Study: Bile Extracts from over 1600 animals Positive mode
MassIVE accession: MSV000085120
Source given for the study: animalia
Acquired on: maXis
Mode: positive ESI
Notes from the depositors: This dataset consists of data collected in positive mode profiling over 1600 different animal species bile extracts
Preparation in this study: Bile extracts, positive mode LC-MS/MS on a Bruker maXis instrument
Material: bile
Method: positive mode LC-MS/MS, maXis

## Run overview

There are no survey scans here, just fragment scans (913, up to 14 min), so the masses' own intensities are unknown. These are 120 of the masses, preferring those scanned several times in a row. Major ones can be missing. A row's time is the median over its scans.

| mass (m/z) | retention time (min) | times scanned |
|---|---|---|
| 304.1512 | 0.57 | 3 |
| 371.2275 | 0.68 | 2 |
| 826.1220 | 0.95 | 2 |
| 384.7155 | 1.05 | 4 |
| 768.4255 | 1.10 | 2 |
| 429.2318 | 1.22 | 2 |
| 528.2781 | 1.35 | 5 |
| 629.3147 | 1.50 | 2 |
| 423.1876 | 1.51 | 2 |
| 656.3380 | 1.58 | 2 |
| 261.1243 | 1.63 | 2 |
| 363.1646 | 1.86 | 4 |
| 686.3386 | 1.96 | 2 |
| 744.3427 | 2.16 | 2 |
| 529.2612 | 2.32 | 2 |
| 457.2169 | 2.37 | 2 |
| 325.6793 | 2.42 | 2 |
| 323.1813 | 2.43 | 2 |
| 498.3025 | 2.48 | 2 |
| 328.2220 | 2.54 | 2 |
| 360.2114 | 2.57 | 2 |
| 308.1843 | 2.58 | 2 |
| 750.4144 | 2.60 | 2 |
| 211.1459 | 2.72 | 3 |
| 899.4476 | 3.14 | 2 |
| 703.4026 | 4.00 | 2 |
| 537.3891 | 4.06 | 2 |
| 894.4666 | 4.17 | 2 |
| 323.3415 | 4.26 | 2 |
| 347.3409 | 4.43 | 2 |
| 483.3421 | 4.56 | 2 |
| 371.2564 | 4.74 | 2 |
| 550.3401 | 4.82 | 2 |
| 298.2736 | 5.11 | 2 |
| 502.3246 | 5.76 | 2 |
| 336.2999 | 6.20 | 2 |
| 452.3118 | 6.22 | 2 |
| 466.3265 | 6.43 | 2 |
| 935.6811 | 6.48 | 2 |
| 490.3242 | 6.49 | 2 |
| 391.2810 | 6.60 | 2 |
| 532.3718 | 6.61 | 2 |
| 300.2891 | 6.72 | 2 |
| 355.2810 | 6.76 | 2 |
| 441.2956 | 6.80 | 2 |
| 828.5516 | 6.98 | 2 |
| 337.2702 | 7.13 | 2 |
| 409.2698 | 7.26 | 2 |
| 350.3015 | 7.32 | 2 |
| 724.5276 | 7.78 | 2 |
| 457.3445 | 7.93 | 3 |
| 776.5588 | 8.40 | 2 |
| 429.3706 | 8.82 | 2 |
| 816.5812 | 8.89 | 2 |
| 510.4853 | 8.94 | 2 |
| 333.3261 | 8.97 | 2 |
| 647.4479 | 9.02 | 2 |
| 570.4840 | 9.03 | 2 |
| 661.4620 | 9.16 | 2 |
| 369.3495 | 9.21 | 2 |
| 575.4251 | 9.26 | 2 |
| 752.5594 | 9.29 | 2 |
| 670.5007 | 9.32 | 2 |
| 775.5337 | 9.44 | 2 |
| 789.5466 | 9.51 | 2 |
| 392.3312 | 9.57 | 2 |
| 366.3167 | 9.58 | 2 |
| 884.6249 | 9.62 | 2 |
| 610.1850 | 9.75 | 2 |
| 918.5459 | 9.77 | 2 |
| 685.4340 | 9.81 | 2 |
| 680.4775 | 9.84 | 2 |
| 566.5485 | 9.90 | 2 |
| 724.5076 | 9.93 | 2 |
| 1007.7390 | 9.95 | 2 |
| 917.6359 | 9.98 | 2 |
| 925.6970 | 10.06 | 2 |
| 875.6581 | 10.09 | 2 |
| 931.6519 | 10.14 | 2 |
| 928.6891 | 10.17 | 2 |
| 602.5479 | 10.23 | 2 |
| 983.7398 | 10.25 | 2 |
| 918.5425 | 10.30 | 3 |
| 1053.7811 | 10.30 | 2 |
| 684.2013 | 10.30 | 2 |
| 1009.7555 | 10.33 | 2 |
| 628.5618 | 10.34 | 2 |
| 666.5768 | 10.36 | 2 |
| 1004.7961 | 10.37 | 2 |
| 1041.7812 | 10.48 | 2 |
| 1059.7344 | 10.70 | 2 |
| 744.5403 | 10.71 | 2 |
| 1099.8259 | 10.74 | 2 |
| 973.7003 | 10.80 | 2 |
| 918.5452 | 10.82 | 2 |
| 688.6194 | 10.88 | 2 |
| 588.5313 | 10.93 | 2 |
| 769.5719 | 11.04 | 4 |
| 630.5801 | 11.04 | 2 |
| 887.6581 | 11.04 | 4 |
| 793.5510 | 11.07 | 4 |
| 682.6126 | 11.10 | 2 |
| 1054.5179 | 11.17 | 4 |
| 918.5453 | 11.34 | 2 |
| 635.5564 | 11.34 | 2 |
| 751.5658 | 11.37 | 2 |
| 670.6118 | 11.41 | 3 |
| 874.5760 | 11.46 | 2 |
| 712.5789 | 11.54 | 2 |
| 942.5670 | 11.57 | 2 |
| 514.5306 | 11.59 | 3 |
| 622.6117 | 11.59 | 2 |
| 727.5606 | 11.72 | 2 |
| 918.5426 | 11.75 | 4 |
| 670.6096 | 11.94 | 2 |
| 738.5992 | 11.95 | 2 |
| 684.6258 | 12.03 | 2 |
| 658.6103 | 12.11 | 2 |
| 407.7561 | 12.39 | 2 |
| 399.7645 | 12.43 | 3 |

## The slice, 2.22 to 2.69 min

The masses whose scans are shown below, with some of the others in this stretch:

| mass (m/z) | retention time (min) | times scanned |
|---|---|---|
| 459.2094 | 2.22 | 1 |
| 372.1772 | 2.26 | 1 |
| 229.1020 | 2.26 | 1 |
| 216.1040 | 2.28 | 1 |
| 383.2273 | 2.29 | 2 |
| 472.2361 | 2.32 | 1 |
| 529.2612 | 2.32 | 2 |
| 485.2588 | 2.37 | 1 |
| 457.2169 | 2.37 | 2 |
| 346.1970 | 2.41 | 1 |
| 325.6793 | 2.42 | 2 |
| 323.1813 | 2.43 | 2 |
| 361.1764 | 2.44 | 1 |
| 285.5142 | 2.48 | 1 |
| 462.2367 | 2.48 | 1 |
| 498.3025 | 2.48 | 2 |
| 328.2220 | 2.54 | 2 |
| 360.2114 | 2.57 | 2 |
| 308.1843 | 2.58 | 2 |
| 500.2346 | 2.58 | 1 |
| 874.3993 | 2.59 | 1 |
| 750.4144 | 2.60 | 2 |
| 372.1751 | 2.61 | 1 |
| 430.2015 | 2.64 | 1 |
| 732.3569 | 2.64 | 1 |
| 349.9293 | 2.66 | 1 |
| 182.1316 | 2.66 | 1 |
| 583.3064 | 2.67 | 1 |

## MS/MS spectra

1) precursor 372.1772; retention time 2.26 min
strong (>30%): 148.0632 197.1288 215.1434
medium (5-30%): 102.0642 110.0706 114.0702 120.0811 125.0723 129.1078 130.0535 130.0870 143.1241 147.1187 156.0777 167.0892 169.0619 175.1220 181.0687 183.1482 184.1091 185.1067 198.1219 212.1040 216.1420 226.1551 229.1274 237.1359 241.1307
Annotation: Ion formula probably C16H26N3O7+. This scan alone may not settle the call. Estimated probability 0.53.
Peak formulas, by exact mass: 110.0706 = C5H8N3+ | 120.0811 = C8H10N+ | 125.0723 = C6H9N2O+ | 130.0870 = C6H12NO2+ | 147.1187 = C11H15+ | 156.0777 = C6H10N3O2+ | 169.0619 = C7H9N2O3+ | 184.1091 = C8H14N3O2+ | 185.1067 = C12H13N2+ | 197.1288 = C10H17N2O2+ | 212.1040 = C9H14N3O3+ | 215.1434 = C15H19O+ | 226.1551 = C11H20N3O2+ | 237.1359 = C10H21O6+ | 241.1307 = C9H21O7+

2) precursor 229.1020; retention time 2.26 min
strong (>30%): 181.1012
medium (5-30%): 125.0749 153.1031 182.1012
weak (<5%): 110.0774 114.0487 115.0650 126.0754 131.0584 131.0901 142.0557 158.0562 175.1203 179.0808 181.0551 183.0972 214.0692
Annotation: Composition C10H17N2O2S+; not identified further.

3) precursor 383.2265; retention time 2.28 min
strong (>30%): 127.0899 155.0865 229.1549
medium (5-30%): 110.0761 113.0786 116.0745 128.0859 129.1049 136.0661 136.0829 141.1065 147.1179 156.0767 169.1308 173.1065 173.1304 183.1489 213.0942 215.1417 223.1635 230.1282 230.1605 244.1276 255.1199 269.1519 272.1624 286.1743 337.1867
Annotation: C18H31N4O5+; most likely C18H30N4O5 as [M+H]+. No structure assigned. Estimated probability 0.79.
Peak formulas, by exact mass: 147.1179 = C11H15+ | 155.0865 = C12H11+ | 156.0767 = C6H10N3O2+ | 173.1304 = C8H17N2O2+ | 183.1489 = C10H19N2O+ | 215.1417 = C10H19N2O3+ | 229.1549 = C11H21N2O3+ | 269.1519 = C13H21N2O4+ | 272.1624 = C12H22N3O4+ | 337.1867 = C16H25N4O4+ (C2H6O lost)
Candidates for C18H30N4O5 [M+H]+, with the chance of each: CCC(C)C(NC(=O)C1CCCN1C(=O)CNC(=O)C1CCCN1)C(=O)O (in silico): 6% | CC(C)CC(NC(=O)C1CCCN1C(=O)CNC(=O)C1CCCN1)C(=O)O (in silico): 5% | CCC(C)C(NC(=O)C1CCCN1C(=O)CN)C(=O)N1CCCC1C(=O)O: 3% | other: 86%

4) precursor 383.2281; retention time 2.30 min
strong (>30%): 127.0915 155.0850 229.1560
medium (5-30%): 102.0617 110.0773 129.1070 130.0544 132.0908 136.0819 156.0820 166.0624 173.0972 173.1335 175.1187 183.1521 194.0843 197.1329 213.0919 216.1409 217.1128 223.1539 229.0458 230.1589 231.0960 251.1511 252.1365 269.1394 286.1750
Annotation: C18H31N4O5+; most likely C18H30N4O5 as [M+H]+. No structure assigned. Estimated probability 0.82.
Peak formulas, by exact mass: 155.0850 = C12H11+ | 156.0820 = C11H10N+ | 166.0624 = C7H8N3O2+ | 173.0972 = C12H13O+ | 173.1335 = C13H17+ | 175.1187 = C6H15N4O2+ | 197.1329 = C15H17+ | 216.1409 = C14H18NO+ | 229.1560 = C11H21N2O3+ | 251.1511 = C12H19N4O2+ | 252.1365 = C12H18N3O3+
Candidates for C18H30N4O5 [M+H]+, with the chance of each: CC(C)CC(NC(=O)C1CCCN1C(=O)CNC(=O)C1CCCN1)C(=O)O (in silico): 5% | CCC(C)C(NC(=O)C1CCCN1C(=O)CNC(=O)C1CCCN1)C(=O)O (in silico): 5% | CC(C)CC(NC(=O)C1CCCN1C(=O)C1CCCN1C(=O)CN)C(=O)O (in silico): 3% | other: 87%

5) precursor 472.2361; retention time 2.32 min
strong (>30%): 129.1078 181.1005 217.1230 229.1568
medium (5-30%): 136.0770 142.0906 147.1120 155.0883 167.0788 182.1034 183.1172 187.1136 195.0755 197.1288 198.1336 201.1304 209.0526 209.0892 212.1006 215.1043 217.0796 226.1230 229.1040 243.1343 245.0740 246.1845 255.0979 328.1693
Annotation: Low-mass fragments fit 136.0770 C8H10NO+.

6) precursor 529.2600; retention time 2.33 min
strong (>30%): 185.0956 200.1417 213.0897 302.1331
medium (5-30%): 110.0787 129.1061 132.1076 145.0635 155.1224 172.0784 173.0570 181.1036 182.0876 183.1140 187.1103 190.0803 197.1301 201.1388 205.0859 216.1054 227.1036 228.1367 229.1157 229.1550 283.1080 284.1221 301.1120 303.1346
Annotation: No confident match or formula.

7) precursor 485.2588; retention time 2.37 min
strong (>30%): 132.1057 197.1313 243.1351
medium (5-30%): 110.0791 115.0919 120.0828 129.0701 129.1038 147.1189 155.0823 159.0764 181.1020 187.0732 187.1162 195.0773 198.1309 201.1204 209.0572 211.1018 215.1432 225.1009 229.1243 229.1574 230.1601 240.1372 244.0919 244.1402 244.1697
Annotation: Composition C22H37N4O8+; not identified further. This scan alone may not settle the call.

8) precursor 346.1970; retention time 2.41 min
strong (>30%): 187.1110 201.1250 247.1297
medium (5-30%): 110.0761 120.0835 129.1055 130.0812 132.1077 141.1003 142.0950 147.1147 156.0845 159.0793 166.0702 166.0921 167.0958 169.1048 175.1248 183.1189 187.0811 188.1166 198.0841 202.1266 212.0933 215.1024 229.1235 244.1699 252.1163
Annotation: C15H28N3O6+; most likely C15H27N3O6 as [M+H]+. No structure assigned. Estimated probability 0.74.
Peak formulas, by exact mass: 147.1147 = C6H15N2O2+ | 175.1248 = C11H15N2+ | 183.1189 = C14H15+ | 201.1250 = C9H17N2O3+ | 212.0933 = C10H14NO4+ | 215.1024 = C9H15N2O4+ | 247.1297 = C10H19N2O5+ (C5H9NO lost)
Candidates for C15H27N3O6 [M+H]+, with the chance of each: Val-Asp-Ile, CCC(C)C(NC(=O)C(CC(=O)O)NC(=O)C(N)C(C)C)C(=O)O: 32% | Leu-Asp-Val, CC(C)CC(N)C(=O)NC(CC(=O)O)C(=O)NC(C(=O)O)C(C)C: 12% | Val-Asp-Leu, CC(C)CC(NC(=O)C(CC(=O)O)NC(=O)C(N)C(C)C)C(=O)O: 5% | Ile-Asp-Val, CCC(C)C(N)C(=O)NC(CC(=O)O)C(=O)NC(C(=O)O)C(C)C: 4% | other: 47%

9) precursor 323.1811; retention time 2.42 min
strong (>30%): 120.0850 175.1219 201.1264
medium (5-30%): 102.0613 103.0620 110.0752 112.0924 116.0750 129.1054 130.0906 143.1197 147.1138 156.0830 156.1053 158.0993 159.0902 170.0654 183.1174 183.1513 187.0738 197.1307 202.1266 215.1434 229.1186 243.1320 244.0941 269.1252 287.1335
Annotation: Losses from the precursor: C6H12O6 to 143.1197. Low-mass fragments fit 143.1197 C7H15N2O+.

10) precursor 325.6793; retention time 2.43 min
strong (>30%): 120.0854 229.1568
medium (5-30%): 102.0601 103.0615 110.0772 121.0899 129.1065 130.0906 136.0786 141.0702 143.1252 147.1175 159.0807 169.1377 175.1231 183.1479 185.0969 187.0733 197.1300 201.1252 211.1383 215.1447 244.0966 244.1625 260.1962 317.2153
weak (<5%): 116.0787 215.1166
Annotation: Not annotated.

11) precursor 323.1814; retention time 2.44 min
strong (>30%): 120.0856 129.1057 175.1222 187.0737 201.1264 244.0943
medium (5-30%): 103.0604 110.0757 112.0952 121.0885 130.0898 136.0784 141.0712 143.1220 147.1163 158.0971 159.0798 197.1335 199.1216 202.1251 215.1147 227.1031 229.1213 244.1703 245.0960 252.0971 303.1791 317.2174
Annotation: Low-mass fragments fit 158.0971 C11H12N+, 141.0712 C11H9+.

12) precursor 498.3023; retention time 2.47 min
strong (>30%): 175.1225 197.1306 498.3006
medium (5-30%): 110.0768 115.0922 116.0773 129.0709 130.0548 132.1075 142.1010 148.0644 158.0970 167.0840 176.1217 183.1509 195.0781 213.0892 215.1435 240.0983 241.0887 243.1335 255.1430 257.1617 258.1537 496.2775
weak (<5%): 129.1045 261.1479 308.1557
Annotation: Low-mass fragments fit 158.0970 C11H12N+, 129.0709 C10H9+.

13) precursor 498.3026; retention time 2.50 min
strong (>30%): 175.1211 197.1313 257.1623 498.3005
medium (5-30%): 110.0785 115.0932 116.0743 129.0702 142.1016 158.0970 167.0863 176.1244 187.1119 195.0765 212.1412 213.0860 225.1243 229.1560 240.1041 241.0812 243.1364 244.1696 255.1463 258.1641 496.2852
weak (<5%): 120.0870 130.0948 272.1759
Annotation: Low-mass fragments fit 158.0970 C11H12N+, 129.0702 C10H9+.

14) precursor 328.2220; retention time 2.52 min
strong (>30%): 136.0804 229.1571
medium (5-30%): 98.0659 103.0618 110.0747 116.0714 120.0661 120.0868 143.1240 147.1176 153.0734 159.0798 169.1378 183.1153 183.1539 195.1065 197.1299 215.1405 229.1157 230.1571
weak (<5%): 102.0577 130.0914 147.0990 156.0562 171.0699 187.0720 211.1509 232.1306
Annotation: C16H30N3O4+; most likely C16H29N3O4 as [M+H]+. No structure assigned. Estimated probability 0.76.
Peak formulas, by exact mass: 116.0714 = C5H10NO2+ | 120.0661 = C4H10NO3+ | 147.1176 = C11H15+ | 156.0562 = C9H6N3+ | 187.0720 = C7H11N2O4+ | 197.1299 = C10H17N2O2+ | 215.1405 = C10H19N2O3+ | 229.1571 = C11H21N2O3+ (C5H9NO lost)
Candidates for C16H29N3O4 [M+H]+, with the chance of each: Diprotin B, CC(C)CC(NC(=O)C1CCCN1C(=O)C(N)C(C)C)C(=O)O: 28% | CCC(C)C(NC(=O)C1CCCN1C(=O)C(N)C(C)C)C(=O)O: 11% | CC(NC(=O)C1CCC(CNC(=O)C(N)C(C)C)CC1)C(=O)O: 7% | other: 54%

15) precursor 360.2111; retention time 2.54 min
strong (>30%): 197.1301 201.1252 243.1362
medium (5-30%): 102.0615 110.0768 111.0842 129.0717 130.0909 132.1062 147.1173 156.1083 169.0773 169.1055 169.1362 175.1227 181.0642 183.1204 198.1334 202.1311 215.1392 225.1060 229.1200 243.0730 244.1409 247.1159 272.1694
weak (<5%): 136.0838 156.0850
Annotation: C16H30N3O6+; most likely C16H29N3O6 as [M+H]+. No structure assigned. Estimated probability 0.90.
Peak formulas, by exact mass: 129.0717 = C10H9+ | 147.1173 = C11H15+ | 169.0773 = C11H9N2+ | 175.1227 = C11H15N2+ | 197.1301 = C10H17N2O2+ | 201.1252 = C9H17N2O3+ | 215.1392 = C10H19N2O3+ | 229.1200 = C10H17N2O4+ | 243.1362 = C11H19N2O4+
Candidates for C16H29N3O6 [M+H]+, with the chance of each: Val-Glu-Leu, CC(C)CC(NC(=O)C(CCC(=O)O)NC(=O)C(N)C(C)C)C(=O)O: 13% | Val-Glu-Ile, CCC(C)C(NC(=O)C(CCC(=O)O)NC(=O)C(N)C(C)C)C(=O)O: 5% | Glu-Val-Leu, CC(C)CC(NC(=O)C(NC(=O)C(N)CCC(=O)O)C(C)C)C(=O)O: 4% | other: 78%

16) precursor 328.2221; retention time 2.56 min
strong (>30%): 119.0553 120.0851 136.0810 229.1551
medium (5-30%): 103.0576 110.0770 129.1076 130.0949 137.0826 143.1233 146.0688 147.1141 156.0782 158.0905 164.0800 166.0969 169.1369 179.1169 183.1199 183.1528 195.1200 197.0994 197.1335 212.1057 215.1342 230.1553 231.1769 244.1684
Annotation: Composition C16H30N3O4+; not identified further. This scan alone may not settle the call. Some main peaks are unassigned, so the spectrum may be mixed.

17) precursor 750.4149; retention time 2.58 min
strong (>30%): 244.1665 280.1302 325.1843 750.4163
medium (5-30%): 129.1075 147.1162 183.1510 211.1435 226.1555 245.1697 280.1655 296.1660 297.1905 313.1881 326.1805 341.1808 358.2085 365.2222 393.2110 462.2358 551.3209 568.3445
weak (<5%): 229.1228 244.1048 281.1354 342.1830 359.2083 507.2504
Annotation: Ion formula probably C34H56N9O10+. Estimated probability 0.75.
Peak formulas, by exact mass: 147.1162 = C11H15+ | 183.1510 = C10H19N2O+ | 226.1555 = C11H20N3O2+ | 229.1228 = C15H17O2+ | 244.1665 = C11H22N3O3+ | 296.1660 = C19H22NO2+ | 325.1843 = C10H25N6O6+ | 750.4163 = C34H56N9O10+ precursor

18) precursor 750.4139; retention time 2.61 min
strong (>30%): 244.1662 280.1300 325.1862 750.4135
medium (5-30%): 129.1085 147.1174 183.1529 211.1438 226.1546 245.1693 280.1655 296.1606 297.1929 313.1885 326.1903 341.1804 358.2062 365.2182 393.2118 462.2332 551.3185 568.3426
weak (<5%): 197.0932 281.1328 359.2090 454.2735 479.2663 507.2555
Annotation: Ion formula probably C34H56N9O10+. Estimated probability 0.75.
Peak formulas, by exact mass: 147.1174 = C11H15+ | 244.1662 = C11H22N3O3+ | 750.4135 = C34H56N9O10+ precursor

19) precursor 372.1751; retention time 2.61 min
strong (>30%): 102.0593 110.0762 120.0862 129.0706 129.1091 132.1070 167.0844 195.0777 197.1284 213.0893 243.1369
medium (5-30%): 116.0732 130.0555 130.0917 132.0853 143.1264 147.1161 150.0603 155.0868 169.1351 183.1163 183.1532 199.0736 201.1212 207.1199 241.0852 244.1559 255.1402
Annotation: Ion formula probably C16H26N3O7+. Estimated probability 0.55.
Peak formulas, by exact mass: 129.0706 = C10H9+ | 155.0868 = C12H11+ | 169.1351 = C9H17N2O+ | 183.1163 = C14H15+ | 195.0777 = C9H11N2O3+ | 197.1284 = C10H17N2O2+ | 199.0736 = C8H11N2O4+ | 213.0893 = C9H13N2O4+ | 244.1559 = C12H22NO4+

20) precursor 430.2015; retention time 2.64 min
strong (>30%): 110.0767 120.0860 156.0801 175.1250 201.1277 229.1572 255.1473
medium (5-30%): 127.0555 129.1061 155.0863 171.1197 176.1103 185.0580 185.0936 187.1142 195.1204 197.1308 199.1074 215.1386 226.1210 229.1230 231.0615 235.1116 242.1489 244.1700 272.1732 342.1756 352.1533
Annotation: Low-mass fragments fit 155.0863 C12H11+, 127.0555 C10H7+.

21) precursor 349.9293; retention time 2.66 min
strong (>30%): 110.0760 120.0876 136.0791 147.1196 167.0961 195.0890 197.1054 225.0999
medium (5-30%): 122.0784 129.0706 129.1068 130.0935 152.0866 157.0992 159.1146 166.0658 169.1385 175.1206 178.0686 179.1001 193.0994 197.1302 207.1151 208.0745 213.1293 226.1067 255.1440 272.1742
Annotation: Ion formula probably C13H8Cl4NO2+. Some main peaks are unassigned, so the spectrum may be mixed.

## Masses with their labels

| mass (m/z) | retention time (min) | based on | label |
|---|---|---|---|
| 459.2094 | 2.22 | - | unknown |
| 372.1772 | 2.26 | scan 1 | tentatively C16H26N3O7+ |
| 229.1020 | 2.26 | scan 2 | probably C10H17N2O2S+ |
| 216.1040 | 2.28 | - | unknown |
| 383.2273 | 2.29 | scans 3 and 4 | probably C18H30N4O5 [M+H]+ |
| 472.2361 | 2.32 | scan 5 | unknown |
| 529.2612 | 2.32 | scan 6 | unknown |
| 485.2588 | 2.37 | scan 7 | probably C22H37N4O8+ |
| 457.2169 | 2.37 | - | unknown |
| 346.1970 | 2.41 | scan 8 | probably C15H27N3O6 [M+H]+ |
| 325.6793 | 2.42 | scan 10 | unknown |
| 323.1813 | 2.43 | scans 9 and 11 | unknown |
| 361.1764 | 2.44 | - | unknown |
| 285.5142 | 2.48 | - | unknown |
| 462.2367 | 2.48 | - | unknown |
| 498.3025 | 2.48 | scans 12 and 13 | unknown |
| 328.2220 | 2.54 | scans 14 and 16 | probably C16H29N3O4 [M+H]+ |
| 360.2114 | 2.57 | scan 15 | probably C16H29N3O6 [M+H]+ |
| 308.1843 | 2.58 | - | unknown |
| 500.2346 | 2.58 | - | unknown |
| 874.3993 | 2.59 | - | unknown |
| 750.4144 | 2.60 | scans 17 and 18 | tentatively C34H56N9O10+ |
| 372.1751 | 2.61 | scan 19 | tentatively C16H26N3O7+ |
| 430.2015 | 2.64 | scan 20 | unknown |
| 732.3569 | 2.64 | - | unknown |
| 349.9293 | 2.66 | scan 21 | tentatively C13H8Cl4NO2+ (the spectrum may be mixed) |
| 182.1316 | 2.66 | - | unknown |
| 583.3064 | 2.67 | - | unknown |